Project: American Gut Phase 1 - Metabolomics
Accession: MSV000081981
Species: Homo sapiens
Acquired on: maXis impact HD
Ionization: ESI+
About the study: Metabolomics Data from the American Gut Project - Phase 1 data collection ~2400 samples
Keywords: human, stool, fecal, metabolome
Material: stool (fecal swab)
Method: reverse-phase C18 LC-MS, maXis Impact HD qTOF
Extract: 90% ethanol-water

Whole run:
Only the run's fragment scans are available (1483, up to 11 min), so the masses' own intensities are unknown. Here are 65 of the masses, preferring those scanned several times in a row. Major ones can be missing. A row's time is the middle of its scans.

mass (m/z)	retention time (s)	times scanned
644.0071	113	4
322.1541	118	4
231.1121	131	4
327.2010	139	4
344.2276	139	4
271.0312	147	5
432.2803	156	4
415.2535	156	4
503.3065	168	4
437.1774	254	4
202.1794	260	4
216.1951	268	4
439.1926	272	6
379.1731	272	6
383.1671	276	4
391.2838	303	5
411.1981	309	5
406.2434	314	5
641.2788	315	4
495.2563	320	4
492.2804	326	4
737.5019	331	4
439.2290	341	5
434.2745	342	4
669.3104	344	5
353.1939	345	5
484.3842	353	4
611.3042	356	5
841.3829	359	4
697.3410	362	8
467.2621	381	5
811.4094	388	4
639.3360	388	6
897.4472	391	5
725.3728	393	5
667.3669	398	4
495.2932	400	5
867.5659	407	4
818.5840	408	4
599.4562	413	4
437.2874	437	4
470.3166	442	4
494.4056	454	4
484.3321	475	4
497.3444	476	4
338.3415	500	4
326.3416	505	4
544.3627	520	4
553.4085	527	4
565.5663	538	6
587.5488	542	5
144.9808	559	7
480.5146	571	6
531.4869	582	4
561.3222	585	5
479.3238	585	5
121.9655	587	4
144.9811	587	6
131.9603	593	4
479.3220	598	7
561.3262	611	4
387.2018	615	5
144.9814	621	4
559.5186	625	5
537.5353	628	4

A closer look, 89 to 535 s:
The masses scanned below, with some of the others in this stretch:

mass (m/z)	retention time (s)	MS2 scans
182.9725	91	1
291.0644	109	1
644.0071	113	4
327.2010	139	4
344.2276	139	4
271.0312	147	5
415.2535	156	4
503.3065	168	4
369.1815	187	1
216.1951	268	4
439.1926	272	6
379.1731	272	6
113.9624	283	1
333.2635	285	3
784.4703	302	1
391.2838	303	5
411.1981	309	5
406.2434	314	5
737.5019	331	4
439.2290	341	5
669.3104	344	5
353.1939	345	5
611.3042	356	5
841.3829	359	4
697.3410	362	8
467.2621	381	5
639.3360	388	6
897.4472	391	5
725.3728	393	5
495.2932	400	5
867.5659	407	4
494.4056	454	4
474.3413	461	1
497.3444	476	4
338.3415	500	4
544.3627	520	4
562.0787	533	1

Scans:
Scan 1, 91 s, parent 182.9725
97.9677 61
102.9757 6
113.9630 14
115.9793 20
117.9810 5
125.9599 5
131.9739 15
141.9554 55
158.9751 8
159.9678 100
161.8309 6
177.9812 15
Likely inorganic or metal-containing ion.

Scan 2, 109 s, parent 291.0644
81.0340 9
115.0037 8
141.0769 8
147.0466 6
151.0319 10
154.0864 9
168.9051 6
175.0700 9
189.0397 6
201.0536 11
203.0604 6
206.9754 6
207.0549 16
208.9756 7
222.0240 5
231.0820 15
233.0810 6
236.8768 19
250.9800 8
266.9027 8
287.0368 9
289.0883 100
Fragments with one fitting formula: 154.0864 C8H12NO2+, 81.0340 C5H5O+.

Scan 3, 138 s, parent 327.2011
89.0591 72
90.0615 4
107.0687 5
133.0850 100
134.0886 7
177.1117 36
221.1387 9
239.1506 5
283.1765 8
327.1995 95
C14H30O8, seen as [M+H]+; assigned to heptaethylene glycol, OCCOCCOCCOCCOCCOCCOCCO. Class: Organooxygen compounds.
Annotated peaks:
  m/z 89.0591 C4H9O2+ from *CCOCCO
  m/z 133.0850 C6H13O3+ from *CCOCCOCCO
  m/z 177.1117 C8H17O4+ from *CCOCCOCCOCCO
  m/z 221.1387 C10H21O5+ from *CCOCCOCCOCCOCCO
  m/z 327.1995 C14H31O8+ (precursor)
Possible structures for C14H30O8 [M+H]+ (probability):
  heptaethylene glycol, OCCOCCOCCOCCOCCOCCOCCO: 0.95
  other: 0.05

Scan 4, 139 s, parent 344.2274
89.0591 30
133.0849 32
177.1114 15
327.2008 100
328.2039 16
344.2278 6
Appears at about the same time as scan 3, and together they fit one molecule, C14H30O8, as [M+H]+ there and [M+NH4]+ here. C14H30O8, seen as [M+NH4]+; assigned to heptaethylene glycol, OCCOCCOCCOCCOCCOCCOCCO. Class: Organooxygen compounds.
Annotated peaks:
  m/z 89.0591 C4H9O2+ from *CCOCCO
  m/z 133.0849 C6H13O3+ from *CCOCCOCCO
  m/z 177.1114 C8H17O4+ from *CCOCCOCCOCCO
  m/z 327.2008 C14H31O8+ (NH3 lost)
  m/z 344.2278 C14H34NO8+ (precursor)
Possible structures for C14H30O8 [M+NH4]+ (probability):
  heptaethylene glycol, OCCOCCOCCOCCOCCOCCOCCO: 0.97
  other: 0.03

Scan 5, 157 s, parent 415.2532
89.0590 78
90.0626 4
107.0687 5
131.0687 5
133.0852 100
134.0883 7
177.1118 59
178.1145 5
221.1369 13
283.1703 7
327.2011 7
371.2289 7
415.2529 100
Putatively Nonaethylene glycol (C18H38O10, [M+H]+): OCCOCCOCCOCCOCCOCCOCCOCCOCCO. Class: Organic oxygen compounds > Organooxygen compounds.
Annotated peaks:
  m/z 89.0590 C4H9O2+ from *CCOCCO
  m/z 133.0852 C6H13O3+ from *CCOCCOCCO
  m/z 177.1118 C8H17O4+ from *CCOCCOCCOCCO
  m/z 221.1369 C10H21O5+ from *CCOCCOCCOCCOCCO
  m/z 327.2011 C14H31O8+ from *OCCOCCOCCOCCOCCOCCOCCO
  m/z 371.2289 C16H35O9+ (C2H4O lost)
  m/z 415.2529 C18H39O10+ (precursor)

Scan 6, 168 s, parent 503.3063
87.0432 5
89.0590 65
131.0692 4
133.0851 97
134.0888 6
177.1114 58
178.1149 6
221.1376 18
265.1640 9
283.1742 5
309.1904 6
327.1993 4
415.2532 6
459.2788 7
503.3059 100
Level 2: undecaethylene glycol | C22H46O12 | [M+H]+ | C(CO)OCCOCCOCCOCCOCCOCCOCCOCCOCCOCCO. Belongs to Organic oxygen compounds / Organooxygen compounds.
Annotated peaks:
  m/z 87.0432 C4H7O2+
  m/z 89.0590 C4H9O2+ from *CCOCCO
  m/z 131.0692 C6H11O3+
  m/z 133.0851 C6H13O3+ from *CCOCCOCCO
  m/z 177.1114 C8H17O4+ from *CCOCCOCCOCCO
  m/z 221.1376 C10H21O5+ from *CCOCCOCCOCCOCCO
  m/z 265.1640 C12H25O6+ from *CCOCCOCCOCCOCCOCCO
  m/z 283.1742 C12H27O7+ from *OCCOCCOCCOCCOCCOCCO
  m/z 327.1993 C14H31O8+ from *OCCOCCOCCOCCOCCOCCOCCO
  m/z 503.3059 C22H47O12+ (precursor)

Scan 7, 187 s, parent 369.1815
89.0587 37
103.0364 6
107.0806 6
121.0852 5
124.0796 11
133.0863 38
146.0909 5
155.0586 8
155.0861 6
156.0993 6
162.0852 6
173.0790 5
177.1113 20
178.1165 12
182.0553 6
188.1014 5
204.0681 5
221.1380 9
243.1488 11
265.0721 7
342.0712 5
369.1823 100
The ion is C21H25N2O4+.
Annotated peaks:
  m/z 107.0806 C3H11N2O2+
  m/z 121.0852 C5H13O3+
  m/z 155.0861 C12H11+
  m/z 204.0681 C14H8N2+•
  m/z 243.1488 C15H19N2O+
  m/z 265.0721 C16H11NO3+•
  m/z 369.1823 C21H25N2O4+ (precursor)

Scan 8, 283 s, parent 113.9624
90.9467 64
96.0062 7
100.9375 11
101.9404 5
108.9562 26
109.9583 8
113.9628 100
Likely inorganic or metal-containing ion. This scan alone may not settle the call.

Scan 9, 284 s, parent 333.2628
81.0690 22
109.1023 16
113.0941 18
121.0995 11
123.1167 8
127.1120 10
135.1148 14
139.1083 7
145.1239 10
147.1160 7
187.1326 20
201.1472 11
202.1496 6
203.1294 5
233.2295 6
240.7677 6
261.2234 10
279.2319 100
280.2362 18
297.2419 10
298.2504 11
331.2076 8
C18H37O5+; most likely C18H36O5 as [M+H]+. No structure assigned. Class: Fatty Acyls.
Annotated peaks:
  m/z 81.0690 C6H9+
  m/z 123.1167 C9H15+
  m/z 127.1120 C8H15O+
  m/z 147.1160 C11H15+
  m/z 187.1326 C10H19O3+
  m/z 201.1472 C11H21O3+
  m/z 279.2319 C18H31O2+ (3 H2O lost)
  m/z 297.2419 C18H33O3+ (2 H2O lost)
Possible structures for C18H36O5 [M+H]+ (probability):
  10,11,12-trihydroxyoctadecanoic acid, CCCCCCC(O)C(O)C(O)CCCCCCCCC(=O)O: 0.09
  9,11,12-trihydroxyoctadecanoic acid, CCCCCCC(O)C(O)CC(O)CCCCCCCC(=O)O: 0.04
  9,10,12-trihydroxyoctadecanoic acid, CCCCCCC(O)CC(O)C(O)CCCCCCCC(=O)O: 0.04
  Isophloionolic acid, O=C(O)CCCCCCCC(O)C(O)CCCCCCCCO: 0.03
  other: 0.80

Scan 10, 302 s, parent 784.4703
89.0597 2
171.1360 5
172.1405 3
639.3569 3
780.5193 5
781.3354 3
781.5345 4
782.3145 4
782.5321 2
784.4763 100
Tentative composition C36H72NaO16+. What was isolated is the M+1 isotope of that ion.

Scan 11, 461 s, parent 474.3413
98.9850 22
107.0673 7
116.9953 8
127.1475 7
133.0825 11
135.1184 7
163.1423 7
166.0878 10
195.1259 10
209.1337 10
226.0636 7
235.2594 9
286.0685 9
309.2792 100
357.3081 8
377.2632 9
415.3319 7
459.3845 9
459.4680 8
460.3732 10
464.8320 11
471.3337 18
Fragments with one fitting formula: 127.1475 C9H19+.

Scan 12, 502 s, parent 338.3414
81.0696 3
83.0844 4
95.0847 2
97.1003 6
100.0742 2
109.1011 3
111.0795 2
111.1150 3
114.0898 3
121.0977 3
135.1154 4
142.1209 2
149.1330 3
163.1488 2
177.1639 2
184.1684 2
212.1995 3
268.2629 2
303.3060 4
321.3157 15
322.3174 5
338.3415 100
C22H44NO+; most likely C22H43NO as [M+H]+. No structure assigned. Class: Fatty Acyls.
Annotated peaks:
  m/z 81.0696 C6H9+
  m/z 83.0844 C6H11+
  m/z 95.0847 C7H11+
  m/z 97.1003 C7H13+
  m/z 109.1011 C8H13+
  m/z 111.0795 C7H11O+
  m/z 149.1330 C11H17+
  m/z 177.1639 C13H21+
  m/z 184.1684 C11H22NO+
  m/z 212.1995 C13H26NO+
  m/z 268.2629 C17H34NO+ (C5H10 lost)
  m/z 321.3157 C22H41O+ (NH3 lost)
  m/z 338.3415 C22H44NO+ (precursor)

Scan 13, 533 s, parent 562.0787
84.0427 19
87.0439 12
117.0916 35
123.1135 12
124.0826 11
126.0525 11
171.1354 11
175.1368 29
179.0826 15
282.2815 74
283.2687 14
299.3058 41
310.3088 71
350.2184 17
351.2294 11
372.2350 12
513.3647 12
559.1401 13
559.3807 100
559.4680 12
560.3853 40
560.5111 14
Fragments with one fitting formula: 117.0916 C6H13O2+, 87.0439 C4H7O2+.

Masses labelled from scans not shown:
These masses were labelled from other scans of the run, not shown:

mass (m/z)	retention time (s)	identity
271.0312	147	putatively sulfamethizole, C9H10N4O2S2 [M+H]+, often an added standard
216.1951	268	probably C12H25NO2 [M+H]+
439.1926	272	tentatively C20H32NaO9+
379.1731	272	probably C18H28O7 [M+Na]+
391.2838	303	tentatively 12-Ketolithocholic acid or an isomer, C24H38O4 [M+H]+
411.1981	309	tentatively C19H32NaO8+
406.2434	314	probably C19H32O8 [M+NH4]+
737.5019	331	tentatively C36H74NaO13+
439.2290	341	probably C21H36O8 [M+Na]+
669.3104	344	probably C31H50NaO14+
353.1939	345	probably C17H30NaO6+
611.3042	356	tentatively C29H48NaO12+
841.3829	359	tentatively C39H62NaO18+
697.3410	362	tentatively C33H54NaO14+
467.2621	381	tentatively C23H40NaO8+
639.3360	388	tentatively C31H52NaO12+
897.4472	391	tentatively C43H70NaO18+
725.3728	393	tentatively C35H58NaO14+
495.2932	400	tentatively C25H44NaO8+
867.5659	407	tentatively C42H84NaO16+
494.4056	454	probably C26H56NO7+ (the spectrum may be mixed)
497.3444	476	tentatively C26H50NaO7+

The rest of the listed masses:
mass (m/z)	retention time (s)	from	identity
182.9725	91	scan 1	probably an inorganic or metal-containing ion
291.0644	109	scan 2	unknown
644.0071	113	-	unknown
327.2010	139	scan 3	heptaethylene glycol, C14H30O8 [M+H]+, usually a lab contaminant
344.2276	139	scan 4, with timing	probably [M+NH4]+ of the molecule that gives 327.2010 (heptaethylene glycol), usually a lab contaminant
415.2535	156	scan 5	putatively Nonaethylene glycol, C18H38O10 [M+H]+, usually a lab contaminant
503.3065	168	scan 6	putatively undecaethylene glycol, C22H46O12 [M+H]+, usually a lab contaminant
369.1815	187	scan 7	C21H25N2O4+
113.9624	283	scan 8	probably an inorganic or metal-containing ion
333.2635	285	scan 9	probably C18H36O5 [M+H]+
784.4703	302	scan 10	perhaps an isotope peak of C36H72NaO16+
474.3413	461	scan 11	unknown
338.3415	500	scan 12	probably C22H43NO [M+H]+
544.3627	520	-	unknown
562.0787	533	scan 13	unknown

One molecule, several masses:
- At 139 s, 2 masses probably come from one molecule, heptaethylene glycol (C14H30O8), usually a lab contaminant: 327.2010 [M+H]+ and 344.2276 [M+NH4]+.